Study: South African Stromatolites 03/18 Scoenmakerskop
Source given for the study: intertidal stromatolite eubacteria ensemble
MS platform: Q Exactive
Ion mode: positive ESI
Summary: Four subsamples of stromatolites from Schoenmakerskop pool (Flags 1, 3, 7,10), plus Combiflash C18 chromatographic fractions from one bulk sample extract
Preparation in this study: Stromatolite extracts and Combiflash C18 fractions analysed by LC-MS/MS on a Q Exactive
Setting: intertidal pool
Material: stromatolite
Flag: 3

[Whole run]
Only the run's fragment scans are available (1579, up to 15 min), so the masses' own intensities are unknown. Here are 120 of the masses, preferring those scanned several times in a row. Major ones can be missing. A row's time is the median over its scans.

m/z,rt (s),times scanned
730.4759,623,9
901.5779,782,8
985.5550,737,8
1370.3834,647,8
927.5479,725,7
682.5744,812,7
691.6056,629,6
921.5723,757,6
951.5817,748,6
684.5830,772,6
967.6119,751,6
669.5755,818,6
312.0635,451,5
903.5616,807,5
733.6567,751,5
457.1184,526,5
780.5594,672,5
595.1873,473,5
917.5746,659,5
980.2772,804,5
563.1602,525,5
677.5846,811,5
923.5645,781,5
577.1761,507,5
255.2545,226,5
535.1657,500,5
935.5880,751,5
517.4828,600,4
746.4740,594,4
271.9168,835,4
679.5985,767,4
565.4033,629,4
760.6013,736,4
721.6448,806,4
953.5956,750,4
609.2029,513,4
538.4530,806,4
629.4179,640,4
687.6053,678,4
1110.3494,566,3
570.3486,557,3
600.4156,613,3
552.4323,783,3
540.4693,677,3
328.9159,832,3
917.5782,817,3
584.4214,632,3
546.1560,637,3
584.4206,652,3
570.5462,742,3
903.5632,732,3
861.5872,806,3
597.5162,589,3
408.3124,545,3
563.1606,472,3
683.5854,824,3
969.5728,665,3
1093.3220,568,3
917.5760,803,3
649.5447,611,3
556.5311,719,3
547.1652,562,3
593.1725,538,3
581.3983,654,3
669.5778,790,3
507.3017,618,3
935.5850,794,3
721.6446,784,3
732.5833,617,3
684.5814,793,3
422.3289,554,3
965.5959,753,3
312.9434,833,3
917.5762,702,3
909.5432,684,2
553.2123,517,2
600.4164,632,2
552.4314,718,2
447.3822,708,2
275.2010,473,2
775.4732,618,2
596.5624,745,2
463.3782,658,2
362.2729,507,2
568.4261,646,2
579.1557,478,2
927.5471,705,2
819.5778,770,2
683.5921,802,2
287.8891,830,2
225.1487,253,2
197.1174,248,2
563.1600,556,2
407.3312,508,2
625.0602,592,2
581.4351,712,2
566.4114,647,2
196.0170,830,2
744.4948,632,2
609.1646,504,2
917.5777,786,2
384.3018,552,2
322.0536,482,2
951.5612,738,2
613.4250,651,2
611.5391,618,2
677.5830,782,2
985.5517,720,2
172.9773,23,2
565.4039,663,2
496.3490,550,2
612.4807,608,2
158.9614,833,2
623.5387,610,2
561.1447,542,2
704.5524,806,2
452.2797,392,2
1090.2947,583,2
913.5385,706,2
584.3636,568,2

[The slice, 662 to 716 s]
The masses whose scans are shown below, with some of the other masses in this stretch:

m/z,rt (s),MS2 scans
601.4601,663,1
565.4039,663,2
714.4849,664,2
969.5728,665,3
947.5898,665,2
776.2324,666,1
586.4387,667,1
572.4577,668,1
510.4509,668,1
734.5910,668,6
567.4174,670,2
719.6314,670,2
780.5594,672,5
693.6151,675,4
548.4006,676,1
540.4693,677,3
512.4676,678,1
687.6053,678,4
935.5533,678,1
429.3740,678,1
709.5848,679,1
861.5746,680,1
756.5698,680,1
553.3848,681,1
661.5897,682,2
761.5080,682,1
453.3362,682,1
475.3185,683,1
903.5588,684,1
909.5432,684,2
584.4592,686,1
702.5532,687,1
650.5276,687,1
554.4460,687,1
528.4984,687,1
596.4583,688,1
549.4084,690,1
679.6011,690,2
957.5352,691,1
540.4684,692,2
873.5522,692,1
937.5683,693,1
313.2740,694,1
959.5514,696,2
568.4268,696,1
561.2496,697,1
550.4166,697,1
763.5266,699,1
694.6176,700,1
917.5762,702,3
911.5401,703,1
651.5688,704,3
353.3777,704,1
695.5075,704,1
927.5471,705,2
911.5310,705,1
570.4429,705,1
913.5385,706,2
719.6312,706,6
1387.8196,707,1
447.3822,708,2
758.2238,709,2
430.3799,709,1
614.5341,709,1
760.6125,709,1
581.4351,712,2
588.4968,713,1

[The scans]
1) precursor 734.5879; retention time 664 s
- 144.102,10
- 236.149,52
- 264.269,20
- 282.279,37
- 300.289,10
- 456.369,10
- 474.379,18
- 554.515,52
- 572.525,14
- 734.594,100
No confident formula. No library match.

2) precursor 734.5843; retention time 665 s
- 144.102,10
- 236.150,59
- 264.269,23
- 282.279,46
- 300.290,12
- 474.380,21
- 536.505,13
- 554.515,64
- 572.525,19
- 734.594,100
Low-mass fragments fit 144.102 C7H14NO2+. No confident formula. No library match.

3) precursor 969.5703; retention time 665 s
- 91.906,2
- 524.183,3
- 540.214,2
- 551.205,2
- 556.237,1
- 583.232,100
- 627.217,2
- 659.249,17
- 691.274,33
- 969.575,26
Best ion formula, uncertain: C57H78N4NaO8+. Another ion of the same compound would help confirm this. Confidence 0.79.
Annotated peaks:
  659.249 = C36H36N4NaO7+
  969.575 = C57H78N4NaO8+ (precursor)

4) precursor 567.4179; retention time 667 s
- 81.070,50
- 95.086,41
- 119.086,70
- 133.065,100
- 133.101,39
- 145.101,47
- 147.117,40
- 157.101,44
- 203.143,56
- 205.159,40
Likely formula C40H54O2 ([M+H]+, ion C40H55O2+). Confidence 0.93. Class: Prenol lipids.
Chance of each structure for C40H54O2 [M+H]+:
  3'-Hydroxyechinenone, CC(C=CC=C(C)C=CC1=C(C)CC(O)CC1(C)C)=CC=CC=C(C)C=CC=C(C)C=CC1=C(C)C(=O)CCC1(C)C 0.17
  4'-hydroxyechinenone, CC(C=CC=C(C)C=CC1=C(C)C(=O)CCC1(C)C)=CC=CC=C(C)C=CC=C(C)C=CC1=C(C)C(O)CCC1(C)C 0.10
  CC(C=CC=C(C)C=CC1=C(C)C(=O)CCC1(C)C)=CC=CC=C(C)C=CC=C(C)C=CC1=C(C)CCC(O)C1(C)C 0.04
  not listed 0.69
Annotated peaks:
  81.070 = C6H9+
  95.086 = C7H11+
  119.086 = C9H11+
  133.065 = C9H9O+
  133.101 = C10H13+
  145.101 = C11H13+
  147.117 = C11H15+
  157.101 = C12H13+
  203.143 = C14H19O+
  205.159 = C14H21O+

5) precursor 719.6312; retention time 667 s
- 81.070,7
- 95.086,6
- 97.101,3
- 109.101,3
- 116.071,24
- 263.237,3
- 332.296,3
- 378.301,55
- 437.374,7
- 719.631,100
Best ion formula, uncertain: C44H83N2O5+. Confidence 0.52.
Annotated peaks:
  81.070 = C6H9+
  95.086 = C7H11+
  97.101 = C7H13+
  109.101 = C8H13+
  116.071 = C5H10NO2+
  263.237 = C18H31O+
  332.296 = C22H38NO+
  378.301 = C23H40NO3+
  437.374 = C26H49N2O3+
  719.631 = C44H83N2O5+ (precursor)

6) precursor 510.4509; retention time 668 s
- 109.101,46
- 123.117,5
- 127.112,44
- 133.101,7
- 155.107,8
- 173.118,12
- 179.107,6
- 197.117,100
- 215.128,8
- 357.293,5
Formula only (level 4): ion C31H60NO4+; adduct uncertain.
Annotated peaks:
  109.101 = C8H13+
  123.117 = C9H15+
  127.112 = C8H15O+
  133.101 = C10H13+
  155.107 = C9H15O2+
  173.118 = C9H17O3+
  179.107 = C11H15O2+
  197.117 = C11H17O3+
  215.128 = C11H19O4+

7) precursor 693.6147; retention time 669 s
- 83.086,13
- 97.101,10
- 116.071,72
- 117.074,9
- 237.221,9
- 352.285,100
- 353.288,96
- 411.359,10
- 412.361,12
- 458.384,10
Likely formula C42H80N2O5 ([M+H]+, ion C42H81N2O5+). Confidence 0.86. Class: Carboxylic acids and derivatives. This scan alone may not settle the call.
Chance of each structure for C42H80N2O5 [M+H]+:
  CCCCCCCCC=CCCCCCCCC(=O)OC(CCCCCCCCCC)CCCCCCCC(=O)NC(CCCN)C(=O)O 0.12
  CCCCCCCCC=CCCCCCCCC(=O)OC(CCCCCCCCCCCCCCCC)CC(=O)NC(CCCN)C(=O)O (in silico) 0.05
  CCCCCCCCCCCCCCCC(CC(=O)NC(CCCN)C(=O)O)OC(=O)CCCCCCCCCC1CC1CCCCCC 0.04
  not listed 0.79
Annotated peaks:
  83.086 = C6H11+
  97.101 = C7H13+
  116.071 = C5H10NO2+
  237.221 = C16H29O+
  352.285 = C21H38NO3+
  411.359 = C24H47N2O3+
  458.384 = C26H52NO5+

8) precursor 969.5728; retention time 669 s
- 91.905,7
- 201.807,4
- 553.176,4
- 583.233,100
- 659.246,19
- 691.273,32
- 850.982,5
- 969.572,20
Best ion formula, uncertain: C57H78N4NaO8+. Another ion of the same compound would help confirm this. Confidence 0.79.
Annotated peaks:
  553.176 = C33H26N2NaO5+
  659.246 = C36H36N4NaO7+
  969.572 = C57H78N4NaO8+ (precursor)

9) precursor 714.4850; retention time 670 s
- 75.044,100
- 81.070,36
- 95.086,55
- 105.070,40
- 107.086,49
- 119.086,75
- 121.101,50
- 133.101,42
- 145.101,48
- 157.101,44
Low-mass fragments fit 157.101 C12H13+, 145.101 C11H13+, 133.101 C10H13+, 121.101 C9H13+, 119.086 C9H11+, 107.086 C8H11+, 105.070 C8H9+, 95.086 C7H11+, 81.070 C6H9+, 75.044 C3H7O2+. Formula candidates: C42H69NO6P+ 0.21. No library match.

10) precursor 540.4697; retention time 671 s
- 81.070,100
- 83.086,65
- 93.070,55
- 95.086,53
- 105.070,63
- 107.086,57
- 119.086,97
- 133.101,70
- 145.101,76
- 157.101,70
Low-mass fragments fit 157.101 C12H13+, 145.101 C11H13+, 133.101 C10H13+, 119.086 C9H11+, 107.086 C8H11+, 105.070 C8H9+, 95.086 C7H11+, 93.070 C7H9+, 83.086 C6H11+, 81.070 C6H9+. No confident formula. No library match.

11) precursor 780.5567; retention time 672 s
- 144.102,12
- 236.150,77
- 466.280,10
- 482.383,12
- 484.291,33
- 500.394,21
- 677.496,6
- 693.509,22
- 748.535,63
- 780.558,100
Low-mass fragments fit 144.102 C7H14NO2+. No confident formula. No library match.

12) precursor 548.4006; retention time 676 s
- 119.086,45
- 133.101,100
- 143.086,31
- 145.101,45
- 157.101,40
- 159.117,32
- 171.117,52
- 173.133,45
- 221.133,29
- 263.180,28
Low-mass fragments fit 173.133 C13H17+, 171.117 C13H15+, 159.117 C12H15+, 157.101 C12H13+, 145.101 C11H13+, 143.086 C11H11+, 133.101 C10H13+, 119.086 C9H11+. No confident formula. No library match.

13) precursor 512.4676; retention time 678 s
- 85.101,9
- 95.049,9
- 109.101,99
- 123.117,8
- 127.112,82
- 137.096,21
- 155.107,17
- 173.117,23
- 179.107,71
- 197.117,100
Likely formula C31H58O4 ([M+NH4]+, ion C31H62NO4+). Confidence 0.75.
Annotated peaks:
  85.101 = C6H13+
  95.049 = C6H7O+
  109.101 = C8H13+
  123.117 = C9H15+
  127.112 = C8H15O+
  137.096 = C9H13O+
  155.107 = C9H15O2+
  173.117 = C9H17O3+
  179.107 = C11H15O2+
  197.117 = C11H17O3+

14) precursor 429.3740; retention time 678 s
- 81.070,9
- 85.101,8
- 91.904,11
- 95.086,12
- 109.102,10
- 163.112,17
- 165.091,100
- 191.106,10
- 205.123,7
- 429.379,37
Ion formula C29H49O2+; adduct and structure open. Confidence 0.98. Class: Prenol lipids.
Annotated peaks:
  81.070 = C6H9+
  85.101 = C6H13+
  95.086 = C7H11+
  109.102 = C8H13+
  163.112 = C11H15O+
  165.091 = C10H13O2+
  191.106 = C12H15O2+
  205.123 = C13H17O2+

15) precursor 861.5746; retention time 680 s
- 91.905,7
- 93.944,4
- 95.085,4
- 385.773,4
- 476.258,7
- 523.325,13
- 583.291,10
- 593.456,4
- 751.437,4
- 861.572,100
Low-mass fragments fit 95.085 C7H11+. No confident formula. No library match.

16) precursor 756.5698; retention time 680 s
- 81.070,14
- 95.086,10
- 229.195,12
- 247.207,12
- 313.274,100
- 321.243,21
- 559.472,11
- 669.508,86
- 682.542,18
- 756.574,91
Low-mass fragments fit 95.086 C7H11+, 81.070 C6H9+. Formula candidates: C46H79NO5P+ 0.15. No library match.

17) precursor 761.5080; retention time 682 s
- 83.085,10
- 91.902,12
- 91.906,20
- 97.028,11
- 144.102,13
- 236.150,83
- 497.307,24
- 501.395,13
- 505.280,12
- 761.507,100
Low-mass fragments fit 144.102 C7H14NO2+, 83.085 C6H11+. No confident formula. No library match.

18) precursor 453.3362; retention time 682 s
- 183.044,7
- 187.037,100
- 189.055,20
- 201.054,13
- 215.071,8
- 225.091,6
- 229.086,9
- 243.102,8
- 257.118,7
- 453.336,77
Best ion formula, uncertain: C30H45O3+.

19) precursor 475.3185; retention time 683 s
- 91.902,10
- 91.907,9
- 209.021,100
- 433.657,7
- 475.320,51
Best ion formula, uncertain: C30H44NaO3+. Another ion of the same compound would help confirm this. Confidence 0.83.
Annotated peaks:
  209.021 = C11H6NaO3+
  475.320 = C30H44NaO3+ (precursor)

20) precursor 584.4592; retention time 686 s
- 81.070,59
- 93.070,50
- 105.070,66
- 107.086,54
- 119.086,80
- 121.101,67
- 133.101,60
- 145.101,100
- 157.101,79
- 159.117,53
Low-mass fragments fit 159.117 C12H15+, 157.101 C12H13+, 145.101 C11H13+, 133.101 C10H13+, 121.101 C9H13+, 119.086 C9H11+, 107.086 C8H11+, 105.070 C8H9+, 93.070 C7H9+, 81.070 C6H9+. Formula candidates: C37H63NO2P+ 0.13. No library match.

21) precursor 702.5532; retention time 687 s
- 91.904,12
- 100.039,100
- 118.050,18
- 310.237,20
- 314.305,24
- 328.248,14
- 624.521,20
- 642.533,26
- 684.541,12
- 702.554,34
Likely formula C39H75NO9 ([M+H]+, ion C39H76NO9+). Confidence 0.89.
Annotated peaks:
  100.039 = C4H6NO2+
  118.050 = C4H8NO3+
  310.237 = C18H32NO3+
  314.305 = C19H40NO2+
  328.248 = C18H34NO4+
  624.521 = C37H70NO6+ loss of C2H6O3
  642.533 = C37H72NO7+ loss of C2H4O2
  684.541 = C39H74NO8+ loss of H2O
  702.554 = C39H76NO9+ (precursor)

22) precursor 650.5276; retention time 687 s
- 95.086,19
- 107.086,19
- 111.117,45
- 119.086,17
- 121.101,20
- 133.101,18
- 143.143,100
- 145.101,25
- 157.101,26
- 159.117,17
Low-mass fragments fit 159.117 C12H15+, 157.101 C12H13+, 145.101 C11H13+, 133.101 C10H13+, 121.101 C9H13+, 119.086 C9H11+, 111.117 C8H15+, 107.086 C8H11+, 95.086 C7H11+. Formula candidates: C39H73NO4P+ 0.23. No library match.

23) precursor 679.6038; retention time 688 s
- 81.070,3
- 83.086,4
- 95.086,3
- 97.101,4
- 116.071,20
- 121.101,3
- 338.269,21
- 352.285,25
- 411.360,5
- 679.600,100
Low-mass fragments fit 121.101 C9H13+, 116.071 C5H10NO2+, 97.101 C7H13+, 95.086 C7H11+, 83.086 C6H11+, 81.070 C6H9+. No confident formula. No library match.

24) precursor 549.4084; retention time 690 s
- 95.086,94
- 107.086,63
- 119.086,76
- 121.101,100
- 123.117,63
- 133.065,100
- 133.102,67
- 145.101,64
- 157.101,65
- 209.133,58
Best ion formula, uncertain: C40H53O+. Confidence 0.76. Class: Prenol lipids.
Annotated peaks:
  95.086 = C7H11+
  107.086 = C8H11+
  119.086 = C9H11+
  121.101 = C9H13+
  123.117 = C9H15+
  133.065 = C9H9O+
  133.102 = C10H13+
  145.101 = C11H13+
  157.101 = C12H13+
  209.133 = C16H17+

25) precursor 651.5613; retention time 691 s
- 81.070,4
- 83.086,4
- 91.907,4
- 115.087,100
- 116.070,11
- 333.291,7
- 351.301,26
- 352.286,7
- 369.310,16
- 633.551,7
Low-mass fragments fit 116.070 C5H10NO2+, 115.087 C5H11N2O+. No confident formula. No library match.

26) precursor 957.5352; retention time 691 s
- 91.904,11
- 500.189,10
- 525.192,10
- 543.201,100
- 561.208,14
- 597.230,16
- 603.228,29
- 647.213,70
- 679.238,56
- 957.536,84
Best ion formula, uncertain: C55H74N4NaO9+. Another ion of the same compound would help confirm this. Confidence 0.51.
Annotated peaks:
  561.208 = C30H34NaO9+
  597.230 = C31H34N4NaO7+
  603.228 = C35H31N4O6+
  647.213 = C34H32N4NaO8+
  957.536 = C55H74N4NaO9+ (precursor)

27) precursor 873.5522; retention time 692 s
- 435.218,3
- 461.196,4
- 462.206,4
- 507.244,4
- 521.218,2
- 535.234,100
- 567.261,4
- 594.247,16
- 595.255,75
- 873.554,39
Likely formula C54H72N4O6 ([M+H]+, ion C54H73N4O6+). Confidence 0.83. Class: Tetrapyrroles and derivatives.
Annotated peaks:
  535.234 = C32H31N4O4+
  594.247 = C34H34N4O6+•
  595.255 = C34H35N4O6+
  873.554 = C54H73N4O6+ (precursor)

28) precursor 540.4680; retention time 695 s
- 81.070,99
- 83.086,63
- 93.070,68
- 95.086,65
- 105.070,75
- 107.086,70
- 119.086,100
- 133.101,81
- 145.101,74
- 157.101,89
Low-mass fragments fit 157.101 C12H13+, 145.101 C11H13+, 133.101 C10H13+, 119.086 C9H11+, 107.086 C8H11+, 105.070 C8H9+, 95.086 C7H11+, 93.070 C7H9+, 83.086 C6H11+, 81.070 C6H9+. No confident formula. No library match.

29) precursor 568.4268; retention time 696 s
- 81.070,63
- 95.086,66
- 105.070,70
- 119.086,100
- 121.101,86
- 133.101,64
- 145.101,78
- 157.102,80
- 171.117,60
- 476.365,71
Low-mass fragments fit 171.117 C13H15+, 157.102 C12H13+, 145.101 C11H13+, 133.101 C10H13+, 121.101 C9H13+, 119.086 C9H11+, 105.070 C8H9+, 95.086 C7H11+, 81.070 C6H9+. Formula candidates: C38H54N3O+ 0.10. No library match.

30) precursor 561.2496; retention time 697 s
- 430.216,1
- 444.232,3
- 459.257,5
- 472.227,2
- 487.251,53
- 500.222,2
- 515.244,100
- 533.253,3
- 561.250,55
Best ion formula, uncertain: C34H33N4O4+. Confidence 0.66.
Annotated peaks:
  487.251 = C32H31N4O+ loss of C2H2O3
  515.244 = C33H31N4O2+ loss of CH2O2
  561.250 = C34H33N4O4+ (precursor)

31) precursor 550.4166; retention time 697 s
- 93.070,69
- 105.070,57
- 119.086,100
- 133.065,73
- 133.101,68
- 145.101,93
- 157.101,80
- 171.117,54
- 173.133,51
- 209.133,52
Low-mass fragments fit 173.133 C13H17+, 171.117 C13H15+, 157.101 C12H13+, 145.101 C11H13+, 133.101 C10H13+, 119.086 C9H11+, 105.070 C8H9+, 93.070 C7H9+. No confident formula. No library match.

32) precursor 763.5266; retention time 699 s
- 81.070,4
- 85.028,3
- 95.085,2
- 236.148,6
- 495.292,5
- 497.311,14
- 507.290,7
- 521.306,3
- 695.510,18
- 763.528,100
Low-mass fragments fit 95.085 C7H11+, 85.028 C4H5O2+, 81.070 C6H9+. No confident formula. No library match.

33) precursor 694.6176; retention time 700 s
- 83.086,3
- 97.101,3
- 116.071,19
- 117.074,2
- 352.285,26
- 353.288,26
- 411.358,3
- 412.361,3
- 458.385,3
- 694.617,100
Best ion formula, uncertain: C42H81N2O5+. The selected precursor is its M+1 isotope peak. Confidence 0.69.

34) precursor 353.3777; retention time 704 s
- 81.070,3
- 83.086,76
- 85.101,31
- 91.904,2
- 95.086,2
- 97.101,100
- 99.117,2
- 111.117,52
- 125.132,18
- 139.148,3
Likely formula C24H48O ([M+H]+, ion C24H49O+). Confidence 0.85. Class: Fatty Acyls.
Annotated peaks:
  83.086 = C6H11+
  85.101 = C6H13+
  97.101 = C7H13+
  111.117 = C8H15+
  125.132 = C9H17+

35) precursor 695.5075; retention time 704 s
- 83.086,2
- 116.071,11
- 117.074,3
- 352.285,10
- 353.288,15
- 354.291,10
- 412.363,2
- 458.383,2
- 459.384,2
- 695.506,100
Low-mass fragments fit 116.071 C5H10NO2+, 83.086 C6H11+. No confident formula. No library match.

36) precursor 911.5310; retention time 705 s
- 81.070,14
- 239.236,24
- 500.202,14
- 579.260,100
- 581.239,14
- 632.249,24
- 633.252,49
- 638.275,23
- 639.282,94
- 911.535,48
Low-mass fragments fit 81.070 C6H9+. No confident formula. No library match.

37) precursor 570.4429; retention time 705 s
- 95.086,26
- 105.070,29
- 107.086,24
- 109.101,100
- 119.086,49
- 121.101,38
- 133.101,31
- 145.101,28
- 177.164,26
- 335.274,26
Low-mass fragments fit 145.101 C11H13+, 133.101 C10H13+, 121.101 C9H13+, 119.086 C9H11+, 109.101 C8H13+, 107.086 C8H11+, 105.070 C8H9+, 95.086 C7H11+. Formula candidates: C38H56N3O+ 0.12. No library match.

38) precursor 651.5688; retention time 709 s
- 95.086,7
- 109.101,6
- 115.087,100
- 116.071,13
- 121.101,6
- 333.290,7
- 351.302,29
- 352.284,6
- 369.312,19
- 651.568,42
Likely formula C39H74N2O5 ([M+H]+, ion C39H75N2O5+). Confidence 0.96. Class: Carboxylic acids and derivatives.
Chance of each structure for C39H74N2O5 [M+H]+:
  CCCCCCCCC=CCCCCCCCC(=O)OC(CCCCCCCCCCCCC)CC(=O)NC(CCCN)C(=O)O (in silico) 0.09
  CCCCCCCCC=CCCCCCCCC(=O)OC(CCCCCCCC)CCCCCCC(=O)NC(CCCN)C(=O)O 0.07
  not listed 0.84
Annotated peaks:
  95.086 = C7H11+
  109.101 = C8H13+
  115.087 = C5H11N2O+
  116.071 = C5H10NO2+
  121.101 = C9H13+
  333.290 = C21H37N2O+
  351.302 = C21H39N2O2+
  352.284 = C21H38NO3+
  369.312 = C21H41N2O3+
  651.568 = C39H75N2O5+ (precursor)

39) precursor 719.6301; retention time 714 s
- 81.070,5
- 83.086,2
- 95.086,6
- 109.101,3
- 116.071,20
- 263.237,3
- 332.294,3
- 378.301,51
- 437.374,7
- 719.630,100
Best ion formula, uncertain: C44H83N2O5+. Confidence 0.52.
Annotated peaks:
  81.070 = C6H9+
  83.086 = C6H11+
  95.086 = C7H11+
  109.101 = C8H13+
  116.071 = C5H10NO2+
  263.237 = C18H31O+
  332.294 = C22H38NO+
  378.301 = C23H40NO3+
  437.374 = C26H49N2O3+
  719.630 = C44H83N2O5+ (precursor)

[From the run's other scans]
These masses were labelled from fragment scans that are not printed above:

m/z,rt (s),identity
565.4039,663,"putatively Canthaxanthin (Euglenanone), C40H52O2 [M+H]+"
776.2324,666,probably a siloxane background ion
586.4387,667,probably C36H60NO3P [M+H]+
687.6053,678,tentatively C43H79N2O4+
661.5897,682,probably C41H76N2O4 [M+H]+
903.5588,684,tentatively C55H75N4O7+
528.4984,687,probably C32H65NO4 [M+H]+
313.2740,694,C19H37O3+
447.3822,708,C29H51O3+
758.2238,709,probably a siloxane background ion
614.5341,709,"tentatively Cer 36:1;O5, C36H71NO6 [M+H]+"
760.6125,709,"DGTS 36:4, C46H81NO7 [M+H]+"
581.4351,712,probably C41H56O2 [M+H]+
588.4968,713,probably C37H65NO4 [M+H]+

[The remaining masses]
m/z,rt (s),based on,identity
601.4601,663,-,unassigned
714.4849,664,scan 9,unassigned
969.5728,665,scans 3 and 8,tentatively C57H78N4NaO8+
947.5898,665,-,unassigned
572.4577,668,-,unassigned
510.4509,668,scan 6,C31H60NO4+
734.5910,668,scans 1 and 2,unassigned
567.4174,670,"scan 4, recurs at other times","probably C40H54O2 [M+H]+ (perhaps background, or a peak's tail)"
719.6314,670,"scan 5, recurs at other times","tentatively C44H83N2O5+ (perhaps background, or a peak's tail)"
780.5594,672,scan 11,unassigned
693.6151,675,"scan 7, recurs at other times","probably C42H80N2O5 [M+H]+ (perhaps background, or a peak's tail)"
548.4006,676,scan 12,unassigned
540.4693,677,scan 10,unassigned
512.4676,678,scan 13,probably C31H58O4 [M+NH4]+
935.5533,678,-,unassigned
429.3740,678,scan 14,C29H49O2+
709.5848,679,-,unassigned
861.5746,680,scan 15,unassigned
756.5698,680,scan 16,unassigned
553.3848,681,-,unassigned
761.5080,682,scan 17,unassigned
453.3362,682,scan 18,tentatively C30H45O3+
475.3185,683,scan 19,tentatively C30H44NaO3+
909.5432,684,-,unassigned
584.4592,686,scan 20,unassigned
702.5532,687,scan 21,probably C39H75NO9 [M+H]+
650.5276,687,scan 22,unassigned
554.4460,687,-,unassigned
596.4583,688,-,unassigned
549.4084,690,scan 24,tentatively C40H53O+
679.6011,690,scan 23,unassigned
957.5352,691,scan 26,tentatively C55H74N4NaO9+
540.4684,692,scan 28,unassigned
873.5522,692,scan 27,probably C54H72N4O6 [M+H]+
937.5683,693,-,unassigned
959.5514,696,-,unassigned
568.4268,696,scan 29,unassigned
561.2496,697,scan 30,tentatively C34H33N4O4+
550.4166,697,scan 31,unassigned
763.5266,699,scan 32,unassigned
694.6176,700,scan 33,perhaps an isotope peak of C42H81N2O5+
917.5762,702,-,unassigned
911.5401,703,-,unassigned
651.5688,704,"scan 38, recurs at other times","probably C39H74N2O5 [M+H]+ (perhaps background, or a peak's tail)"
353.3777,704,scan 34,probably C24H48O [M+H]+
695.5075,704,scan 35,unassigned
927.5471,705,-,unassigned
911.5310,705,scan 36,unassigned
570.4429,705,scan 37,unassigned
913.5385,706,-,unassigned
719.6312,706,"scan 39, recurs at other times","tentatively C44H83N2O5+ (perhaps background, or a peak's tail)"
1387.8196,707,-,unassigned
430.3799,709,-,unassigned